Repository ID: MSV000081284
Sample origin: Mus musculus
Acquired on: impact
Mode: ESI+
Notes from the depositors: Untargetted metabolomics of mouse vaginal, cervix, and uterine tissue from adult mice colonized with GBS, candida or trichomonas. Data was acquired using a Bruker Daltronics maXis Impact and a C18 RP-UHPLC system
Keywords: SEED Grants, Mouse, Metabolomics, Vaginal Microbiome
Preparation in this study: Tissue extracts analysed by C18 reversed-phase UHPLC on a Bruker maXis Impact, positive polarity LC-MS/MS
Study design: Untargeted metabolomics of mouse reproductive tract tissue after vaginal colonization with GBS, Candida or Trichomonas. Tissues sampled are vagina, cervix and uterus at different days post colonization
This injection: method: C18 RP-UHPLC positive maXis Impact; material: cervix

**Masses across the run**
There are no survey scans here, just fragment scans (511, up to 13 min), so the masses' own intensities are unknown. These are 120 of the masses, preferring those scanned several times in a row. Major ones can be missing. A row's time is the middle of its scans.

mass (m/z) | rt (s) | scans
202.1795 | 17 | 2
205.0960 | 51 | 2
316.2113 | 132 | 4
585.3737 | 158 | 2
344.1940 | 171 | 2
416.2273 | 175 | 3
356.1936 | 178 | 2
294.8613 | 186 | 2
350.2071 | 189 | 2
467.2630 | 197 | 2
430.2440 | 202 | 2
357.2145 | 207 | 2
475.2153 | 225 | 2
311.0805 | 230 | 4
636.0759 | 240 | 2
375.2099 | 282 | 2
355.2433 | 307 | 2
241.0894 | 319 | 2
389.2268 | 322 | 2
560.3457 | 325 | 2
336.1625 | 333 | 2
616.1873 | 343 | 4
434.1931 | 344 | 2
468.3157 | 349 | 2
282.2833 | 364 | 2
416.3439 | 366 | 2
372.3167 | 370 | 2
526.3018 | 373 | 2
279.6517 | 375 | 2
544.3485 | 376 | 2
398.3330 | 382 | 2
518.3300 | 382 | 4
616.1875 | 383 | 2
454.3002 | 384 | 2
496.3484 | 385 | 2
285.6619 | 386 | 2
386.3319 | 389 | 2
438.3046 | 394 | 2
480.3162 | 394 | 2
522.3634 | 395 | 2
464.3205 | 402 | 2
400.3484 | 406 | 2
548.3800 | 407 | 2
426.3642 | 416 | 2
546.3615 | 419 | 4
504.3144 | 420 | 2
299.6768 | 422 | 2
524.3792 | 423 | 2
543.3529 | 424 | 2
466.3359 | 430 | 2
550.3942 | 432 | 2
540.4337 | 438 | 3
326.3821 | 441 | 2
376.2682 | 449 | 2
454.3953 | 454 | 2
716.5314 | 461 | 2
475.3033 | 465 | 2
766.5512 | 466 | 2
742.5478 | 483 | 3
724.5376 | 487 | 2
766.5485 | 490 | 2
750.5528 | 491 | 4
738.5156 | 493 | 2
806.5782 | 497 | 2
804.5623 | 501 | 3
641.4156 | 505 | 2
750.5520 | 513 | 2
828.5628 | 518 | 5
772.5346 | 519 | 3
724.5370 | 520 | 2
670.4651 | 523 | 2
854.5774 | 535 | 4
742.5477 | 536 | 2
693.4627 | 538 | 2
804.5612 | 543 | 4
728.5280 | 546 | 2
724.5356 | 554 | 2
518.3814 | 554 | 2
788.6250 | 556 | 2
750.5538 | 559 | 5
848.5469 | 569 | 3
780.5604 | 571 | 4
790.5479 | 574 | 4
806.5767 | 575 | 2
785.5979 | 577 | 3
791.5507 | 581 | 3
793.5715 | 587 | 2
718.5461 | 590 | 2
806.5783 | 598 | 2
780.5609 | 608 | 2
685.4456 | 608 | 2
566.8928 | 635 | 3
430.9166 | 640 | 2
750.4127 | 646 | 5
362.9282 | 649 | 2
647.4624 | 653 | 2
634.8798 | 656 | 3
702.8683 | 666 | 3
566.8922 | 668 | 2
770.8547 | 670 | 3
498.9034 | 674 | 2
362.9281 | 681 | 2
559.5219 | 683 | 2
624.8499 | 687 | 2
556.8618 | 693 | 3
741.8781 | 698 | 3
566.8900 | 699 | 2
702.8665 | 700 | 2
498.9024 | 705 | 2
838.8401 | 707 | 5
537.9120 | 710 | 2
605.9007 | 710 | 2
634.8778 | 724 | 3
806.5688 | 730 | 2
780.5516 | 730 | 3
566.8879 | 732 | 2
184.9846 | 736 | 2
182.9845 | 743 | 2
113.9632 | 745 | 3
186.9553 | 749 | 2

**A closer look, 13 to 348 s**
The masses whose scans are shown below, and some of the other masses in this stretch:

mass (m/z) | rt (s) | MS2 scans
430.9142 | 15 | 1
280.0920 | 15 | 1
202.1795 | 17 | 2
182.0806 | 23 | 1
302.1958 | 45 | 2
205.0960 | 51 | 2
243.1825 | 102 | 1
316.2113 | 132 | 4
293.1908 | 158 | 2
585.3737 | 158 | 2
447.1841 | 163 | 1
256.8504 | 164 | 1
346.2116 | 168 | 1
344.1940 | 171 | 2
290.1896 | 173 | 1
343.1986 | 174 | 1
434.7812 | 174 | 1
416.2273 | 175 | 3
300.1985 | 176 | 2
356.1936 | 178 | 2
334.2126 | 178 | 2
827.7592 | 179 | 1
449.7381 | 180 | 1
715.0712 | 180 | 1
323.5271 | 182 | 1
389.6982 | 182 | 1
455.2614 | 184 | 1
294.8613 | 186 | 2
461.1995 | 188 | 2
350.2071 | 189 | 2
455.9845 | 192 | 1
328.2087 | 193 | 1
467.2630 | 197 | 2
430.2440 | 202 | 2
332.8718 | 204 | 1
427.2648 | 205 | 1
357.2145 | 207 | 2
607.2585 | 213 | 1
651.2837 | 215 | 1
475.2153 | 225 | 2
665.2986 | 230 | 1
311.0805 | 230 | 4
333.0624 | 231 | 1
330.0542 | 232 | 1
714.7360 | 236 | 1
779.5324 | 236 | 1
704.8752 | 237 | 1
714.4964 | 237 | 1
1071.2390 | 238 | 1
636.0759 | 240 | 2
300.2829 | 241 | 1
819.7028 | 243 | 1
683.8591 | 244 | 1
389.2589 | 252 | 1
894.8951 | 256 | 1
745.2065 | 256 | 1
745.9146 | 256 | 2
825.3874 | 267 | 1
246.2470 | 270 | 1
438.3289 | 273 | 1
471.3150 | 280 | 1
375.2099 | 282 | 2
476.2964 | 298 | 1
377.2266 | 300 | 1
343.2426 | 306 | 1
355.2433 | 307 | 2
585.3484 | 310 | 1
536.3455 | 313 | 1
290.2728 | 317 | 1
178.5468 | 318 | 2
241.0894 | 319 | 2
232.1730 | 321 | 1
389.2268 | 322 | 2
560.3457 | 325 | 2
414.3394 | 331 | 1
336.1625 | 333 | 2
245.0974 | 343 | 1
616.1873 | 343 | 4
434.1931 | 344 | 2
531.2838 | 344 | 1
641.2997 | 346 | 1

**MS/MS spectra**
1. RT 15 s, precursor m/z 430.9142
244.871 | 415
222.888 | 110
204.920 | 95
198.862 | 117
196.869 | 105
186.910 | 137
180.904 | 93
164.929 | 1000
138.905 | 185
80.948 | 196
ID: Likely salt cluster ion.

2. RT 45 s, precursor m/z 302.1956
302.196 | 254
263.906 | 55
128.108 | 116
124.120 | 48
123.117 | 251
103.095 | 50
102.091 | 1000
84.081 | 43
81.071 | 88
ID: Tentatively CC1(C)CC(OC(=O)CCC(=O)O)CC(C)(C)N1CCO (C15H27NO5, [M+H]+).
Peak formulas, by exact mass:
81.071 = C6H9+
84.081 = C5H10N+
102.091 = C5H12NO+
123.117 = C9H15+
128.108 = C7H14NO+
302.196 = precursor
Structure candidates for C15H27NO5 [M+H]+, most likely first:
CC1(C)CC(OC(=O)CCC(=O)O)CC(C)(C)N1CCO (66%)
CC1(C)CC(O)CC(C)(C)N1CCOC(=O)CCC(=O)O (5%)
CCON1C(C)(C)CC(OC(=O)CCC(=O)O)CC1(C)C (4%)
CC(O)N1C(C)(C)CC(OC(=O)CCC(=O)O)CC1(C)C (3%)
other (22%)

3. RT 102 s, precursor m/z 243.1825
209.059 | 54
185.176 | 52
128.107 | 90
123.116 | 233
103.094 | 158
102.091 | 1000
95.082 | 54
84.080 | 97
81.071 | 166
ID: Low-mass fragments fit 84.080 C5H10N+, 81.071 C6H9+.

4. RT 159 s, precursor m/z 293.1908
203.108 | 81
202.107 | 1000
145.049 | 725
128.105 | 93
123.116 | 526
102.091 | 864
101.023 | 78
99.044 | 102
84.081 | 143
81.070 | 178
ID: Low-mass fragments fit 84.081 C5H10N+, 81.070 C6H9+.

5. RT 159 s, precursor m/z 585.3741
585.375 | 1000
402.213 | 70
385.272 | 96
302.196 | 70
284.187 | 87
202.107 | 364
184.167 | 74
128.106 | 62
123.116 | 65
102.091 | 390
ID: Ion C30H53N2O9+, likely [M+H]+ of C30H52N2O9; structure open.
Peak formulas, by exact mass:
102.091 = C5H12NO+
123.116 = C9H15+
128.106 = C7H14NO+
202.107 = C9H16NO4+
284.187 = C15H26NO4+
302.196 = C15H28NO5+
385.272 = C20H37N2O5+
402.213 = C19H32NO8+
585.375 = precursor

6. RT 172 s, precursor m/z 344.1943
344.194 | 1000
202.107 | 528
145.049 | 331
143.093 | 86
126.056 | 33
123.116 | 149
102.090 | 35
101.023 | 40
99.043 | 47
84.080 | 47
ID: Best ion formula, uncertain: C17H27N3NaO3+. Another ion of the same compound would help confirm this.
Peak formulas, by exact mass:
84.080 = C5H10N+
99.043 = C3H8NaO2+
101.023 = C4H5O3+
123.116 = C9H15+
126.056 = C6H8NO2+
202.107 = C10H15N2NaO+•
344.194 = precursor

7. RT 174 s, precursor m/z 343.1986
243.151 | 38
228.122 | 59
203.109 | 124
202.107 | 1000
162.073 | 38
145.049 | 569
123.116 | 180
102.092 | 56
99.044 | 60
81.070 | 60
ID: Best ion formula, uncertain: C15H27N4O5+. This spectrum alone may not be enough to confirm it.
Peak formulas, by exact mass:
81.070 = C6H9+
99.044 = C5H7O2+
102.092 = C5H12NO+
123.116 = C9H15+
145.049 = C6H9O4+
202.107 = C9H16NO4+

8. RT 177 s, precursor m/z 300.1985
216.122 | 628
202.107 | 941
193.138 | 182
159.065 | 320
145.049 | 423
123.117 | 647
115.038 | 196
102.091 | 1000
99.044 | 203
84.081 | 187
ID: Reads as magnesium adduct ion (MgC12H31NO4Na+).

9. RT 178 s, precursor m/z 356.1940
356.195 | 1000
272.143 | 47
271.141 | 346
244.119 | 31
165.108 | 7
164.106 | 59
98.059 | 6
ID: Ion C18H27N3NaO3+, likely [M+Na]+ of C18H27N3O3; structure open. Another ion of the same compound would help confirm this.
Peak formulas, by exact mass:
164.106 = C8H15NNaO+
271.141 = C14H20N2NaO2+ loss of C4H7NO
356.195 = precursor

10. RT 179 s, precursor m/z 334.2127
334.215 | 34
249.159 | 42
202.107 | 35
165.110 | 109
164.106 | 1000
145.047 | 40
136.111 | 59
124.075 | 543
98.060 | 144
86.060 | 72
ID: Appears at about the same time as scan 9, and the two masses fit one molecule, C18H27N3O3, as [M+Na]+ there and [M+H]+ here. That would make the ion C18H28N3O3+.
Peak formulas, by exact mass:
86.060 = C4H8NO+
98.060 = C5H8NO+
124.075 = C7H10NO+
164.106 = C10H14NO+
249.159 = C14H21N2O2+ loss of C4H7NO
334.215 = precursor
Structure candidates for C18H27N3O3 [M+H]+, most likely first:
O=C1CCCN1C=CCC(CCN1CCCC1=O)N1CCCC1=O (in silico) (7%)
O=C1CCCN1C1CC(N2CCCC2=O)CC(N2CCCC2=O)C1 (in silico) (3%)
other (90%)

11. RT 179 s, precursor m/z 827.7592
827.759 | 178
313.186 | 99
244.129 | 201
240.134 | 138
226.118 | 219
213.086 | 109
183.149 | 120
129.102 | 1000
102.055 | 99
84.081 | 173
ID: Low-mass fragments fit 102.055 C4H8NO2+, 84.081 C5H10N+. Commonly read as 84.081 (lysine or pipecolate immonium), though other structures fit.

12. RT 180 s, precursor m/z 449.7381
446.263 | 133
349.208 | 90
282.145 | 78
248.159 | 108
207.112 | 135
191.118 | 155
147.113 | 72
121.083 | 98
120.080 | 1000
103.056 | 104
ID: Low-mass fragments fit 120.080 C8H10N+. Commonly read as 120.080 (phenylalanine immonium), though other structures fit.

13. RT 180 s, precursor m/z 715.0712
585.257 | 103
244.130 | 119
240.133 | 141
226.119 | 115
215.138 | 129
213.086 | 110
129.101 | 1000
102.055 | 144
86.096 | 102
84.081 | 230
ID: Low-mass fragments fit 102.055 C4H8NO2+, 86.096 C5H12N+, 84.081 C5H10N+. Commonly read as 84.081 (lysine or pipecolate immonium), though other structures fit.

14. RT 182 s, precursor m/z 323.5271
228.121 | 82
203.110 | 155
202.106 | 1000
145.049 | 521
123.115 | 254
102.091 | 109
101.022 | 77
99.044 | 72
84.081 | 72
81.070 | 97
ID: Low-mass fragments fit 84.081 C5H10N+, 81.070 C6H9+.

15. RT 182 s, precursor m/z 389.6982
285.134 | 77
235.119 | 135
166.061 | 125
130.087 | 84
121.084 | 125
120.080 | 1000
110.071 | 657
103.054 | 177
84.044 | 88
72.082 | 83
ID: Low-mass fragments fit 130.087 C6H12NO2+, 120.080 C8H10N+, 110.071 C5H8N3+, 103.054 C8H7+, 84.044 C4H6NO+, 72.082 C4H10N+. Commonly read as 120.080 (phenylalanine immonium), 110.071 (histidine immonium), though other structures fit.

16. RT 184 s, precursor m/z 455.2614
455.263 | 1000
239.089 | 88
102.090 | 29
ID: Best ion formula, uncertain: C22H40NaO8+. This scan alone may not settle the call.
Peak formulas, by exact mass:
239.089 = C10H16NaO5+
455.263 = precursor

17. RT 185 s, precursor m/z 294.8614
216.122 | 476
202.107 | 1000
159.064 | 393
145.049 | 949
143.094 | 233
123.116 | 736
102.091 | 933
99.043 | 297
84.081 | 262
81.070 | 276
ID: Low-mass fragments fit 84.081 C5H10N+, 81.070 C6H9+. Commonly read as 84.081 (lysine or pipecolate immonium), though other structures fit.

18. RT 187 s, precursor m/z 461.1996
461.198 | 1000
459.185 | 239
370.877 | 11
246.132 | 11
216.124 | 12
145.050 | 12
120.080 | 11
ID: Tentative formulas, best first: C16H33N2O13+ 0.12.

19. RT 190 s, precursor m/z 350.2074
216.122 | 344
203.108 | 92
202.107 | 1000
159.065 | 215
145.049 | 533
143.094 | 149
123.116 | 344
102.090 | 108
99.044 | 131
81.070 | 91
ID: Ion C18H28N3O4+, likely [M+H]+ of C18H27N3O4; structure open. This scan alone may not settle the call.
Peak formulas, by exact mass:
81.070 = C6H9+
99.044 = C5H7O2+
102.090 = C5H12NO+
123.116 = C9H15+
145.049 = C6H9O4+
159.065 = C7H11O4+
202.107 = C9H16NO4+
216.122 = C10H18NO4+
Structure candidates for C18H27N3O4 [M+H]+, most likely first:
Leu-Ala-Phe, CC(C)CC(N)C(=O)NC(C)C(=O)NC(Cc1ccccc1)C(=O)O (6%)
Phe-Ala-Ile, CCC(C)C(NC(=O)C(C)NC(=O)C(N)Cc1ccccc1)C(=O)O (6%)
Phe-Ile-Ala, CCC(C)C(NC(=O)C(N)Cc1ccccc1)C(=O)NC(C)C(=O)O (4%)
Ala-Phe-Leu, CC(C)CC(NC(=O)C(Cc1ccccc1)NC(=O)C(C)N)C(=O)O (4%)
Phe-Leu-Ala, CC(C)CC(NC(=O)C(N)Cc1ccccc1)C(=O)NC(C)C(=O)O (4%)
other (76%)

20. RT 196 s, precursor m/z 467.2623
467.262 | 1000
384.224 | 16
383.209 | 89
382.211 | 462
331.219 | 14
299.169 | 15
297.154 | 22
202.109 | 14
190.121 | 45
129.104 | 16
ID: Best ion formula, uncertain: C24H36N4NaO4+.
Peak formulas, by exact mass:
190.121 = C10H17NNaO+
467.262 = precursor
Structure candidates for C24H36N4O4 [M+Na]+, most likely first:
CCCNC(=O)N(C)CC1Oc2ncc(C3=CCCC3)cc2C(=O)N(C(C)CO)CC1C (7%)
CC(C)NC(=O)N1CCC(CC(=O)O)C(CCN2CC3CC(C2)c2cccc(=O)n2C3)C1 (4%)
other (89%)

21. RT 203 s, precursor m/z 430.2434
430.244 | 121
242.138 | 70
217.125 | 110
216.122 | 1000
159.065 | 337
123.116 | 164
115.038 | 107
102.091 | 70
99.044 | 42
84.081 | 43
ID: Likely COC(=O)CCC(=O)OCCN1C(C)(C)CC(OC(=O)CCC(=O)OC)CC1(C)C (C21H35NO8, [M+H]+). Class: Carboxylic acids and derivatives.
Peak formulas, by exact mass:
84.081 = C5H10N+ tetrahydropyridinium (piperidine type)
99.044 = C5H7O2+
102.091 = C5H12NO+
115.038 = C5H7O3+ (piece *C(=O)CCC(=O)OC)
123.116 = C9H15+
159.065 = C7H11O4+ (piece *CCOC(=O)CCC(=O)OC)
216.122 = C10H18NO4+
242.138 = C12H20NO4+
430.244 = precursor
Structure candidates for C21H35NO8 [M+H]+, most likely first:
COC(=O)CCC(=O)OCCN1C(C)(C)CC(OC(=O)CCC(=O)OC)CC1(C)C (78%)
other (22%)

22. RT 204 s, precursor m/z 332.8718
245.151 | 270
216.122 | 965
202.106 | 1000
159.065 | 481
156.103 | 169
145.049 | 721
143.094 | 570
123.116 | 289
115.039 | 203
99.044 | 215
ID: Low-mass fragments fit 115.039 C5H7O3+.

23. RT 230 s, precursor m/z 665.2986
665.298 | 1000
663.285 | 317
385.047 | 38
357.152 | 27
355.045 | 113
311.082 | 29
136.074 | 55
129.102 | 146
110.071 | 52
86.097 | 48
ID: Low-mass fragments fit 86.097 C5H12N+. Commonly read as 86.097 (leucine or isoleucine immonium), though other structures fit.

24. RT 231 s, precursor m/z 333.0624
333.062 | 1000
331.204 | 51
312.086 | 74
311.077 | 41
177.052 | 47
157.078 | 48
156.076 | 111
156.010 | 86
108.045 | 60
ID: Tentatively Sulfadimethoxine, COc1cc(NS(=O)(=O)c2ccc(N)cc2)nc(OC)n1 (C12H14N4O4S, [M+Na]+). Class: Benzene and substituted derivatives. This scan alone may not settle the call.
Peak formulas, by exact mass:
108.045 = C6H6NO+
156.076 = C6H10N3O2+
177.052 = C8H10NaO3+
333.062 = precursor
Structure candidates for C12H14N4O4S [M+Na]+, most likely first:
Sulfadimethoxine, COc1cc(NS(=O)(=O)c2ccc(N)cc2)nc(OC)n1 (61%)
Sulfadoxine, COc1ncnc(NS(=O)(=O)c2ccc(N)cc2)c1OC (11%)
sulphamoprine, COc1cc(OC)nc(NS(=O)(=O)c2ccc(N)cc2)n1 (3%)
other (25%)

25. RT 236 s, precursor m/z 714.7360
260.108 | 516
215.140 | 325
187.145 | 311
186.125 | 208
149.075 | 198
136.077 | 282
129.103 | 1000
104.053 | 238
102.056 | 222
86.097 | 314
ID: Low-mass fragments fit 136.077 C8H10NO+, 102.056 C4H8NO2+, 86.097 C5H12N+. Commonly read as 136.077 (tyrosine immonium), 86.097 (leucine or isoleucine immonium), though other structures fit.

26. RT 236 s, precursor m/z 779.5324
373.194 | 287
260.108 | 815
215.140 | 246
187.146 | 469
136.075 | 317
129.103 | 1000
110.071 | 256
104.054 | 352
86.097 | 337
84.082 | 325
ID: Low-mass fragments fit 129.103 C6H13N2O+, 86.097 C5H12N+, 84.082 C5H10N+. Commonly read as 86.097 (leucine or isoleucine immonium), 84.082 (lysine or pipecolate immonium), though other structures fit.

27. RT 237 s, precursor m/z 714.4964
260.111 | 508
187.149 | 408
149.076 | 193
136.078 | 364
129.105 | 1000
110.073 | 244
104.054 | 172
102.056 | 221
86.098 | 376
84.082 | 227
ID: Low-mass fragments fit 102.056 C4H8NO2+.

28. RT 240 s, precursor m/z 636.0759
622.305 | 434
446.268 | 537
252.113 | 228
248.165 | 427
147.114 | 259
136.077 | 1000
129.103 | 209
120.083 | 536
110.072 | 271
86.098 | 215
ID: Low-mass fragments fit 129.103 C6H13N2O+.

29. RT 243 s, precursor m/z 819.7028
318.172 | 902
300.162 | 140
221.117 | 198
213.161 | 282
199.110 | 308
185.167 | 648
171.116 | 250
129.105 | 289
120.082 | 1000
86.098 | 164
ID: Unknown.

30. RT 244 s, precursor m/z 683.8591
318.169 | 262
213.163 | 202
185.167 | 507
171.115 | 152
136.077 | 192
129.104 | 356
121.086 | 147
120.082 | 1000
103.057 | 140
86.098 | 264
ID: Low-mass fragments fit 136.077 C8H10NO+, 129.104 C6H13N2O+, 120.082 C8H10N+. Commonly read as 136.077 (tyrosine immonium), 120.082 (phenylalanine immonium), though other structures fit.

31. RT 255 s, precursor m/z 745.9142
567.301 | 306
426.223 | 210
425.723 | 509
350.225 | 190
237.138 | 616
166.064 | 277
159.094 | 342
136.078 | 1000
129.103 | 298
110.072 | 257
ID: Low-mass fragments fit 129.103 C6H13N2O+.

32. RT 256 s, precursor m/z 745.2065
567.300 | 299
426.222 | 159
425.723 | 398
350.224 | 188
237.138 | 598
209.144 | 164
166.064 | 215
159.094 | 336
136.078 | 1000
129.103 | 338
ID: Low-mass fragments fit 129.103 C6H13N2O+.

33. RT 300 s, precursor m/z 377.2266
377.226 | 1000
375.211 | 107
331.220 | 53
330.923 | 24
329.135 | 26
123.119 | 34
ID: Best ion formula, uncertain: C21H30FN2O3+. This scan alone may not settle the call.

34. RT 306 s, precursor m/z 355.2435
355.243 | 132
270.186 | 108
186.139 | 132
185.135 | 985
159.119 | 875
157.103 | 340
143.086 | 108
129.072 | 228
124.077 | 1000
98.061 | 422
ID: Low-mass fragments fit 143.086 C11H11+, 124.077 C7H10NO+, 98.061 C5H8NO+.

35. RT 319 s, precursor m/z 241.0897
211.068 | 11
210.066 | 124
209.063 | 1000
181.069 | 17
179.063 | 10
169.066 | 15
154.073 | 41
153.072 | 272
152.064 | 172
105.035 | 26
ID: Tentative formulas, best first: C12H17O3S+ 0.12. Precursor loses CH4O to 209.063.

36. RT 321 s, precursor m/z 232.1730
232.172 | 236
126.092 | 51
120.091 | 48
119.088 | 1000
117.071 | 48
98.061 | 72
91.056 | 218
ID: Not annotated.

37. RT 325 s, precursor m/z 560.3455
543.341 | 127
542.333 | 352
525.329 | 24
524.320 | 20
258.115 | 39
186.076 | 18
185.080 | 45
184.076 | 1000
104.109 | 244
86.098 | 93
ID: Precursor loses H2O to 542.333.

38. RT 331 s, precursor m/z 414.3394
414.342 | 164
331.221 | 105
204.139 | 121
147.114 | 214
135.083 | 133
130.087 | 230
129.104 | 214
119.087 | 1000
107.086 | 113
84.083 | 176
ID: Tentative formulas, best first: C27H44NO2+ 0.20. Low-mass fragments fit 119.087 C9H11+, 107.086 C8H11+.

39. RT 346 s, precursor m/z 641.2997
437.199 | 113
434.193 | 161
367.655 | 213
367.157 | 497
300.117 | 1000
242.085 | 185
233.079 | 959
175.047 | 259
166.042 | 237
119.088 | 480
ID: Unassigned.

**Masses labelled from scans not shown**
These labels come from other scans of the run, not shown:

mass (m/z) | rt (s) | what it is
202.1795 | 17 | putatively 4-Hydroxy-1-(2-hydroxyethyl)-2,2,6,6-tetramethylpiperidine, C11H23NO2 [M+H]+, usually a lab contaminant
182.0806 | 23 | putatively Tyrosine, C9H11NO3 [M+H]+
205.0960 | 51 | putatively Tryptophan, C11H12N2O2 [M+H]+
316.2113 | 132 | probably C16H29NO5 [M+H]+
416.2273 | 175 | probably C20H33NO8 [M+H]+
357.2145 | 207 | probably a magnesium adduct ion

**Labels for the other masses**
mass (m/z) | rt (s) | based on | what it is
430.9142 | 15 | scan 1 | probably a salt cluster ion
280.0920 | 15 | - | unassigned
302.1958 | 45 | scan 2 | tentatively CC1(C)CC(OC(=O)CCC(=O)O)CC(C)(C)N1CCO, C15H27NO5 [M+H]+, usually a lab contaminant
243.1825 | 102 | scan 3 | unassigned
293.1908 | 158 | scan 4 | unassigned
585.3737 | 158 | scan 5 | probably C30H52N2O9 [M+H]+
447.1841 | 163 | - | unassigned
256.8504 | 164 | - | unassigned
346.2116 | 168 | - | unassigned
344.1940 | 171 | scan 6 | tentatively C17H27N3NaO3+
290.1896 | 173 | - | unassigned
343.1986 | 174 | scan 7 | tentatively C15H27N4O5+
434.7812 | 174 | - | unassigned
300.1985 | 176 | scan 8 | probably a magnesium adduct ion
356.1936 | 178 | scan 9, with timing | probably [M+Na]+ of the molecule that gives 334.2126 (C18H27N3O3)
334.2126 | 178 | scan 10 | probably C18H27N3O3 [M+H]+
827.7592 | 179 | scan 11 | unassigned
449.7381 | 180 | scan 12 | unassigned
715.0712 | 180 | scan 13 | unassigned
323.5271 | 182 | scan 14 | unassigned
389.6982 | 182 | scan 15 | unassigned
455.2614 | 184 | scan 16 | tentatively C22H40NaO8+
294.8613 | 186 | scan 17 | unassigned
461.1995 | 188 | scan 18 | unassigned
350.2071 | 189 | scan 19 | probably C18H27N3O4 [M+H]+
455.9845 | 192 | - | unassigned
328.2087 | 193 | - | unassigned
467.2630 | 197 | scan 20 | tentatively C24H36N4NaO4+
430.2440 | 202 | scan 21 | likely COC(=O)CCC(=O)OCCN1C(C)(C)CC(OC(=O)CCC(=O)OC)CC1(C)C, C21H35NO8 [M+H]+, usually a lab contaminant
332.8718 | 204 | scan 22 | unassigned
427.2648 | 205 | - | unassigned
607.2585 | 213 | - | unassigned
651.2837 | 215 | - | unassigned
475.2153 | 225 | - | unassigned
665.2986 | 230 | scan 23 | unassigned
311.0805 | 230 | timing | probably [M+H]+ of the molecule that gives 333.0624 (tentatively Sulfadimethoxine), often an added standard
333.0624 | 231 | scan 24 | tentatively Sulfadimethoxine, C12H14N4O4S [M+Na]+, often an added standard
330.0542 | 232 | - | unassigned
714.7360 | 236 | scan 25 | unassigned
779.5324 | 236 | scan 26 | unassigned
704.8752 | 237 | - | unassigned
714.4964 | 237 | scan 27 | unassigned
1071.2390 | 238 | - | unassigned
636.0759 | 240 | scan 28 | unassigned
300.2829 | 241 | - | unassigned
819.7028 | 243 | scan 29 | unassigned
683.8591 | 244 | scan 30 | unassigned
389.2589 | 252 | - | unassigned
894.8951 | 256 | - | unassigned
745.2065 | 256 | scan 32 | unassigned
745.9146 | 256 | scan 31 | unassigned
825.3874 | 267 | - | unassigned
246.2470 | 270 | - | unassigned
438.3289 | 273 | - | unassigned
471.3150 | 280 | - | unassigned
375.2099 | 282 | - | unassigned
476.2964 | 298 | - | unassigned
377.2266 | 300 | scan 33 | tentatively C21H30FN2O3+
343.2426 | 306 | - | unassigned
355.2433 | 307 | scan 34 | unassigned
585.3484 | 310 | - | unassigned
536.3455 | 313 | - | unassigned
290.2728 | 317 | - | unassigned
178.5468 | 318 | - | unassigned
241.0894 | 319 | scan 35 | unassigned
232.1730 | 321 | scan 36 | unassigned
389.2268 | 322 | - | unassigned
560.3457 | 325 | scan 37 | unassigned
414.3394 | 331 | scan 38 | unassigned
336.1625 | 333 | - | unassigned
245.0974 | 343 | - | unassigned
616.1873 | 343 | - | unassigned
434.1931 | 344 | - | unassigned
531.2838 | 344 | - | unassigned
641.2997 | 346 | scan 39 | unassigned

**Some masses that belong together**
- At 178 s, 2 masses probably come from one molecule, C18H27N3O3: 334.2126 [M+H]+ and 356.1936 [M+Na]+.
- At 231 s, 2 masses probably come from one molecule, tentatively Sulfadimethoxine (C12H14N4O4S), often an added standard: 333.0624 [M+Na]+ and 311.0805 [M+H]+.